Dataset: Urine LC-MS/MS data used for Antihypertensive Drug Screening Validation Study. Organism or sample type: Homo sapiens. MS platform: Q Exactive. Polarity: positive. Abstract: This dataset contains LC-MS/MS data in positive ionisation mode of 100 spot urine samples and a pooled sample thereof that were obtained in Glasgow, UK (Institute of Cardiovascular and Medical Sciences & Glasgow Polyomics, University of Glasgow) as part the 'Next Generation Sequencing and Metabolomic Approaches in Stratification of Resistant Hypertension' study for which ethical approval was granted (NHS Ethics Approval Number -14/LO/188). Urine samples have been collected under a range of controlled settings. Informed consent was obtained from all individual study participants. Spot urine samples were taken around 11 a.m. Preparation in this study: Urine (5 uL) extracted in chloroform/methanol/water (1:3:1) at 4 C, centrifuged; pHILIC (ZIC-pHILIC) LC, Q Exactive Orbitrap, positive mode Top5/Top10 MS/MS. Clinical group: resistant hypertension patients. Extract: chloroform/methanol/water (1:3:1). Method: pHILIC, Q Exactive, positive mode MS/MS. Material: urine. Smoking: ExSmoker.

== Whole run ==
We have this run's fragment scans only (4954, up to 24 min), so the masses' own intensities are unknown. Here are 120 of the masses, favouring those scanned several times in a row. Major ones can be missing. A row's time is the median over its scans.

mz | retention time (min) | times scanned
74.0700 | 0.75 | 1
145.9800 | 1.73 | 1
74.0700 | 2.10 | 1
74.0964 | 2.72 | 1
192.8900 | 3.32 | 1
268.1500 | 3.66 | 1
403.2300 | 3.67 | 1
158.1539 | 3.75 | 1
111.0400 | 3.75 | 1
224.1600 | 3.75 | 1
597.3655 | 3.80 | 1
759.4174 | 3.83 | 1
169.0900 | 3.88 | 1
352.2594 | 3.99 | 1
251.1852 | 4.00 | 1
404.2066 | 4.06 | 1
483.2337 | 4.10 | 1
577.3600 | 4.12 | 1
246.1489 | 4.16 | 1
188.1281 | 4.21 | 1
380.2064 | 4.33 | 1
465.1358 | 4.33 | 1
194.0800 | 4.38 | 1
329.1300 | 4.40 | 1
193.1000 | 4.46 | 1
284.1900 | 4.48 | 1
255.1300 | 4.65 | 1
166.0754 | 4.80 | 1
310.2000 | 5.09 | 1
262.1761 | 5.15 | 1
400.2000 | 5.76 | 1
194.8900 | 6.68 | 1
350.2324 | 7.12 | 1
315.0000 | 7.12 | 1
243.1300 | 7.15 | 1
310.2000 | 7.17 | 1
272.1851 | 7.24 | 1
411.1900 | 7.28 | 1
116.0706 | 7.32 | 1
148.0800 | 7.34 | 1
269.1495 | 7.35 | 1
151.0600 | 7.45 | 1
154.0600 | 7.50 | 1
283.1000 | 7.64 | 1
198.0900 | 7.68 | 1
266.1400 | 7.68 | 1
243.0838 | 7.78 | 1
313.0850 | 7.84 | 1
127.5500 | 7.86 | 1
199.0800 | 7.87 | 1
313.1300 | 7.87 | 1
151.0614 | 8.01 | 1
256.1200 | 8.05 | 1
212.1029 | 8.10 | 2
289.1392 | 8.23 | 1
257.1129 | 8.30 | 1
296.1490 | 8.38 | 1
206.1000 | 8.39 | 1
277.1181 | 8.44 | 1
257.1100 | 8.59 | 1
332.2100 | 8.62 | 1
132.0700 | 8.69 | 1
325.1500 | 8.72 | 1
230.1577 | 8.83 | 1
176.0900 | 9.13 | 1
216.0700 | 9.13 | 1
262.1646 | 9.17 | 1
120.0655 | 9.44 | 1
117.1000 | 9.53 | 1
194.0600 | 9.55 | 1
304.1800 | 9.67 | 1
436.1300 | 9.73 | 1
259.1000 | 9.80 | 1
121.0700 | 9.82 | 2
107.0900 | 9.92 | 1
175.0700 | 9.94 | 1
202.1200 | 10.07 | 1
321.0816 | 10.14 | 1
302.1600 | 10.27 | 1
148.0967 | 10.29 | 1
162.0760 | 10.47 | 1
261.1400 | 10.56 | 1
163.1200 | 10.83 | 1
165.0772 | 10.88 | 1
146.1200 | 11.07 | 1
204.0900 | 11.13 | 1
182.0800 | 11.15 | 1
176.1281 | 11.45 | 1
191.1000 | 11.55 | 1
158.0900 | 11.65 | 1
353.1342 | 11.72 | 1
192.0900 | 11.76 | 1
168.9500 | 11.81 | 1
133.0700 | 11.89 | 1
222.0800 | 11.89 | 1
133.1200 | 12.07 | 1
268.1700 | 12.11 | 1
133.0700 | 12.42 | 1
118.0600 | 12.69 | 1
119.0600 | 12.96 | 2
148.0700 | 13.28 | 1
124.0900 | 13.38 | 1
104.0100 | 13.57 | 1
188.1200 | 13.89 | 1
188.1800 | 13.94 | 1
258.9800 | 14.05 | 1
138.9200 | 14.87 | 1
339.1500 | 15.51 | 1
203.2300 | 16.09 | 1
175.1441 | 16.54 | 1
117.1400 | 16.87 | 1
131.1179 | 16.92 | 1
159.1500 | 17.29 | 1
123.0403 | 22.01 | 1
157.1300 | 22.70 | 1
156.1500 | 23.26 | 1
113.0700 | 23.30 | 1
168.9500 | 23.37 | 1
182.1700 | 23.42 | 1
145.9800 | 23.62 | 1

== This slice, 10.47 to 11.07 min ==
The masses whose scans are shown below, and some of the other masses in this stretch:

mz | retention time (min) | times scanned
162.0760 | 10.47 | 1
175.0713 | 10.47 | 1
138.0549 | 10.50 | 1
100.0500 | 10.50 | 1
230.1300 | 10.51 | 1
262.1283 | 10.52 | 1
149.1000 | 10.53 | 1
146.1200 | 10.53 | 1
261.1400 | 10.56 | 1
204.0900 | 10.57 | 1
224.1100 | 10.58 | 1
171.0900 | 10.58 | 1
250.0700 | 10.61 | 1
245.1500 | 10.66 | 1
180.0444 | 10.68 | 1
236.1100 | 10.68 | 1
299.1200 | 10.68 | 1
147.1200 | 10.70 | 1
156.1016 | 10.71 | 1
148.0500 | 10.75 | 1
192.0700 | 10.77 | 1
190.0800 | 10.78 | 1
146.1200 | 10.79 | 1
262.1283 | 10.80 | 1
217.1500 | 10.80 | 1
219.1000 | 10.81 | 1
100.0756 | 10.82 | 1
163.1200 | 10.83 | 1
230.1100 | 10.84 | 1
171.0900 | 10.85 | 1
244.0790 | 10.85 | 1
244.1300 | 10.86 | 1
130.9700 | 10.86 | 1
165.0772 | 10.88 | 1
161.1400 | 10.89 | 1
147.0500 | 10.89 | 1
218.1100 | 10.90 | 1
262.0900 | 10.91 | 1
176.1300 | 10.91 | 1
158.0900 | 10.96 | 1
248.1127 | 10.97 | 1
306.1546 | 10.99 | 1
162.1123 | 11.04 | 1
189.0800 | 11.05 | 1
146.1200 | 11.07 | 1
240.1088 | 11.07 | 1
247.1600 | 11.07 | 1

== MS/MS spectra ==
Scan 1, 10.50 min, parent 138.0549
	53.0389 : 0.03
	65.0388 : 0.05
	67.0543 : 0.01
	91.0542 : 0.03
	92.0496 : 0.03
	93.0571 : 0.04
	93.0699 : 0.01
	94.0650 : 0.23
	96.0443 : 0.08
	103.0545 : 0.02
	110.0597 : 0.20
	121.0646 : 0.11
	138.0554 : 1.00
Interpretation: [M+H]+, C7H7NO2, C[n+]1cccc(C(=O)[O-])c1, Trigonelline [level 2]. Class: Pyridines and derivatives.
Assigned peaks:
138.0554: C7H8NO2+ precursor
110.0597: C6H8NO+ (loss of CO)
96.0443: C5H6NO+ (loss of C2H2O)
94.0650: C6H8N+ (loss of CO2)
93.0571: C6H7N+•
92.0496: C6H6N+ (loss of CH2O2)
67.0543: C5H7+ (loss of C2HNO2)
65.0388: C5H5+ (loss of C2H3NO2)
53.0389: C4H5+ (loss of C3H3NO2)

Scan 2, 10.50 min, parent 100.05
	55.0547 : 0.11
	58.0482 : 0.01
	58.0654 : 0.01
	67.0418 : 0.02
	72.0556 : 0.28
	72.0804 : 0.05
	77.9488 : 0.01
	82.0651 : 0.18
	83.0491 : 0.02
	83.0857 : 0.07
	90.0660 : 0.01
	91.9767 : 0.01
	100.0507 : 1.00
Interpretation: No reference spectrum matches. No confident formula. Low-mass fragments fit 83.0491 C5H7O+, 72.0556 C2H6N3+.

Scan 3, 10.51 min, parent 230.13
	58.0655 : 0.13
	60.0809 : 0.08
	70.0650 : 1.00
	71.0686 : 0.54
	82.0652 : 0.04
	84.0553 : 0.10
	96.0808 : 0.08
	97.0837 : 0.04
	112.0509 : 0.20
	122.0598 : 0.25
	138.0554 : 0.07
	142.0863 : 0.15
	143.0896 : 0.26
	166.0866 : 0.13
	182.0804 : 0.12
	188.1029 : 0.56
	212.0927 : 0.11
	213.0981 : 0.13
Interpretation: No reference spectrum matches. No confident formula. Low-mass fragments fit 122.0598 C7H8NO+, 112.0509 C4H6N3O+, 96.0808 C6H10N+, 84.0553 C3H6N3+, 70.0650 C4H8N+, 60.0809 C3H10N+, 58.0655 C3H8N+. Often a marker: 70.0650 (proline immonium); isomers are possible.

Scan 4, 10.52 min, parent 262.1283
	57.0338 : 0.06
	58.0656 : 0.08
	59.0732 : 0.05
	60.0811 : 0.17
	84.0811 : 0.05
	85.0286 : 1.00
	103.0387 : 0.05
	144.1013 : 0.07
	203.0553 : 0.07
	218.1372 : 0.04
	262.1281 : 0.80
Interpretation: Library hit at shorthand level: CAR 4:1;O2 | C11H19NO6 | [M+H]+.
Assigned peaks:
262.1281: C11H20NO6+ precursor
203.0553: C8H11O6+ (loss of C3H9N)
144.1013: C7H14NO2+ (loss of C4H6O4)
103.0387: C4H7O3+ (loss of C7H13NO3)
85.0286: C4H5O2+ (loss of C7H15NO4)
60.0811: C3H10N+
57.0338: C3H5O+

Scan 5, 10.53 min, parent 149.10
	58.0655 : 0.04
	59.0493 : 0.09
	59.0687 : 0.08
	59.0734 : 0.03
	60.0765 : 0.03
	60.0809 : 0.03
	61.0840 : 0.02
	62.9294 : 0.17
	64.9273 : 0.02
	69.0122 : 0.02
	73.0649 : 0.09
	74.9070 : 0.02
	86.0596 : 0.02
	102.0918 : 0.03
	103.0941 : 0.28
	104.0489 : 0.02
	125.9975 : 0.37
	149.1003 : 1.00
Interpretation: The ion is C6H14NO3+. The selected precursor is its M+1 isotope peak.

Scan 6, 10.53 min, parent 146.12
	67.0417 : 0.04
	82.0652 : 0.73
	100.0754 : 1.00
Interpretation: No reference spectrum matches. No confident formula.

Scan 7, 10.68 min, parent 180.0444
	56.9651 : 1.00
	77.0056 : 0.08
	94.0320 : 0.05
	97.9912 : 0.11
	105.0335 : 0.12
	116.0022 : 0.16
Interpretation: Probably not a sample metabolite as such: calcium adduct ion, CaC6H10N3O+. (p = 0.90)

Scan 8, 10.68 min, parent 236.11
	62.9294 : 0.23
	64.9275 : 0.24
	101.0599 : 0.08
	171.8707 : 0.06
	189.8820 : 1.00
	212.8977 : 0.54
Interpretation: Reads as inorganic or metal-containing ion. (p = 0.80)

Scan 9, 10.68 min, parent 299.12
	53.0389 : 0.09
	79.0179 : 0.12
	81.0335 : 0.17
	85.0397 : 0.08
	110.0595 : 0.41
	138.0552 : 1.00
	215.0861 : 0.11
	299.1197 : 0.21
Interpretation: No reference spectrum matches. No confident formula. Low-mass fragments fit 85.0397 C3H5N2O+, 81.0335 C5H5O+, 79.0179 C5H3O+, 53.0389 C4H5+.

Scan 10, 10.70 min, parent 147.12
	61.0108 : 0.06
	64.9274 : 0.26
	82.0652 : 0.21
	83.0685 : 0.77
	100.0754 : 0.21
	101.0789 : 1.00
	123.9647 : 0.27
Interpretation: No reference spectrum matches. No confident formula.

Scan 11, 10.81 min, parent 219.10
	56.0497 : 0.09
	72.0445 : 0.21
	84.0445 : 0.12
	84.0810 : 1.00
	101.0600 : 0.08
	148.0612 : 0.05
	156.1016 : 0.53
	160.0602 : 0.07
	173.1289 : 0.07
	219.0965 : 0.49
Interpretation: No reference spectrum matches. No confident formula. Low-mass fragments fit 156.1016 C8H14NO2+, 101.0600 C5H9O2+, 84.0810 C5H10N+, 84.0445 C4H6NO+, 72.0445 C3H6NO+, 56.0497 C3H6N+. Often a marker: 84.0810 (lysine or pipecolate immonium); isomers are possible.

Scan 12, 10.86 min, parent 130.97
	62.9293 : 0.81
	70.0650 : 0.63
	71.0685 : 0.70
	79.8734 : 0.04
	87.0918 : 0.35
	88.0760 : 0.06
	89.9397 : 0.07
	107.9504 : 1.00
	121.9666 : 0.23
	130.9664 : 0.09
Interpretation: Reads as inorganic or metal-containing ion. (p = 0.80)

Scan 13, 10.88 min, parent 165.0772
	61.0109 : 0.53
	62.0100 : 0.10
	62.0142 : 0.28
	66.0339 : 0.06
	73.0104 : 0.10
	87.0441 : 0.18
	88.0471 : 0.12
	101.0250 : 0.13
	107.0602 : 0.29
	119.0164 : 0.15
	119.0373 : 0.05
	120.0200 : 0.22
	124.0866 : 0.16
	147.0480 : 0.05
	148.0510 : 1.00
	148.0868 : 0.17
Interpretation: The ion is C6H14NO2S+. The selected precursor is its M+1 isotope peak.

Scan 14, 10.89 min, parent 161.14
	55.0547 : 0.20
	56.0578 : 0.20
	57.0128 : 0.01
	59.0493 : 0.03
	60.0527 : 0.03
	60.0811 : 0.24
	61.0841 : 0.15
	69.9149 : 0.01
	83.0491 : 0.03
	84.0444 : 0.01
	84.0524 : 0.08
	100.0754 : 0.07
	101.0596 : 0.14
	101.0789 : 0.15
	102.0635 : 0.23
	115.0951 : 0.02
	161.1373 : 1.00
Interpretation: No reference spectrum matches. No confident formula. Low-mass fragments fit 100.0754 C5H10NO+, 60.0811 C3H10N+.

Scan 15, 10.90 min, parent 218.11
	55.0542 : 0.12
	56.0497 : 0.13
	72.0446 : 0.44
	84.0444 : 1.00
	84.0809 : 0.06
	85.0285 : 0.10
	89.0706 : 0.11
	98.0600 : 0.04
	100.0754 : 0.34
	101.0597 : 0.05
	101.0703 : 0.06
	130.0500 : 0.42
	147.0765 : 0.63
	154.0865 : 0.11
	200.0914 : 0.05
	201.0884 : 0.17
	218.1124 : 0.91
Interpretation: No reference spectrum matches. No confident formula. Low-mass fragments fit 89.0706 C3H9N2O+.

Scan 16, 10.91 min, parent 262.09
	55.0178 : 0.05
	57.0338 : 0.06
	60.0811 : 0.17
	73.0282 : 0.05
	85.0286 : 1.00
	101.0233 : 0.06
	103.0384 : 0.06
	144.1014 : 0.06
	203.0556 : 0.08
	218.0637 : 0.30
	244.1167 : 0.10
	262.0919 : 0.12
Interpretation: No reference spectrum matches. No confident formula. Low-mass fragments fit 85.0286 C4H5O2+, 73.0282 C3H5O2+, 60.0811 C3H10N+, 57.0338 C3H5O+. Often a marker: 85.0286 (the acylcarnitine marker); isomers are possible.

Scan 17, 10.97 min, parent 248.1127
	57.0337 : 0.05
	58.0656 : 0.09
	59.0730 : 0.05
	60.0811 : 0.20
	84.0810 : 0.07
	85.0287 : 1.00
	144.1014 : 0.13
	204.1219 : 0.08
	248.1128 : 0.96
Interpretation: Malonylcarnitine, C10H17NO6, [M+H]+, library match (level 2). SMILES C[N+](C)(C)CC(CC(=O)[O-])OC(=O)CC(=O)O Lipid shorthand: CAR 3:1;O2. Compound class: Lipids and lipid-like molecules / Fatty Acyls.
Assigned peaks:
248.1128: C10H18NO6+ precursor
144.1014: C7H14NO2+ (loss of C3H4O4)
85.0287: C4H5O2+ acylcarnitine marker
60.0811: C3H10N+ protonated trimethylamine
58.0656: C3H8N+ dimethyliminium
57.0337: C3H5O+ (loss of C7H13NO5)

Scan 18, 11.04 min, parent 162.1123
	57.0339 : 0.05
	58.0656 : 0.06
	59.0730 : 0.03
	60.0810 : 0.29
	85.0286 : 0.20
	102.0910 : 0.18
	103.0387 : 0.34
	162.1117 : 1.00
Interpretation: Carnitine, C7H15NO3, [M+H]+, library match (level 2). SMILES C[N+](C)(C)CC(O)CC(=O)[O-]. Compound class: Organic nitrogen compounds > Organonitrogen compounds.
Assigned peaks:
162.1117: C7H16NO3+ precursor
103.0387: C4H7O3+ (loss of C3H9N)
102.0910: C5H12NO+ (loss of C2H4O2)
85.0286: C4H5O2+ acylcarnitine marker
60.0810: C3H10N+ protonated trimethylamine
58.0656: C3H8N+ dimethyliminium
57.0339: C3H5O+ (loss of C4H11NO2)

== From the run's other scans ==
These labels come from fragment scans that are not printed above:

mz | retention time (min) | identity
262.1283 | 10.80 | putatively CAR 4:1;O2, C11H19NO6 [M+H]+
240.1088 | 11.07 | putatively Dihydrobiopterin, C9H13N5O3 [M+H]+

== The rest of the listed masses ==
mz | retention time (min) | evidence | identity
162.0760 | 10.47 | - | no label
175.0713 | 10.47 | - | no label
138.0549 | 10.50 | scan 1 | putatively Trigonelline, C7H7NO2 [M+H]+
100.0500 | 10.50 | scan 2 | no label
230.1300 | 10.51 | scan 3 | no label
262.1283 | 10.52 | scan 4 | putatively CAR 4:1;O2, C11H19NO6 [M+H]+
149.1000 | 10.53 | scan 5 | perhaps an isotope peak of C6H14NO3+
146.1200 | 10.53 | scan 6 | no label
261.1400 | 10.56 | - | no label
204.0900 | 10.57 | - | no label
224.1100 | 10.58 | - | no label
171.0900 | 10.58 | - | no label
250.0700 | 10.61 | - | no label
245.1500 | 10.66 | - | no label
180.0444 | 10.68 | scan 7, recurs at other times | probably a calcium adduct ion (perhaps background, or a peak's tail)
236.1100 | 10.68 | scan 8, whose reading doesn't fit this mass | no label
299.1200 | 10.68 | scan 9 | no label
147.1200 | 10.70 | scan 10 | no label
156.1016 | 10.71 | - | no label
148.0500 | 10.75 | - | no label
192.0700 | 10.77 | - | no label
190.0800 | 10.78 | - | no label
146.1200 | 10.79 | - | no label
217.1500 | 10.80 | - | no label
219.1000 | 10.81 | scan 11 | no label
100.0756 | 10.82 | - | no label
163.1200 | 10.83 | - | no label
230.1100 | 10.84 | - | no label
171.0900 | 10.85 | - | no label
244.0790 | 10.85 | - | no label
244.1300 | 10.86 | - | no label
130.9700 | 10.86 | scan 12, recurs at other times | probably an inorganic or metal-containing ion (perhaps background, or a peak's tail)
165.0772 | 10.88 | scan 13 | perhaps an isotope peak of C6H14NO2S+
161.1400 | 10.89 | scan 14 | no label
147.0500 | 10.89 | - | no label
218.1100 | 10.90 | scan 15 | no label
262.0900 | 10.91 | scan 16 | no label
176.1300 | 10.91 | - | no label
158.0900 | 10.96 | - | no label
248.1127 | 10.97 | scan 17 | putatively Malonylcarnitine, C10H17NO6 [M+H]+
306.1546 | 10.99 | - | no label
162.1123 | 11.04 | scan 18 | putatively Carnitine, C7H15NO3 [M+H]+
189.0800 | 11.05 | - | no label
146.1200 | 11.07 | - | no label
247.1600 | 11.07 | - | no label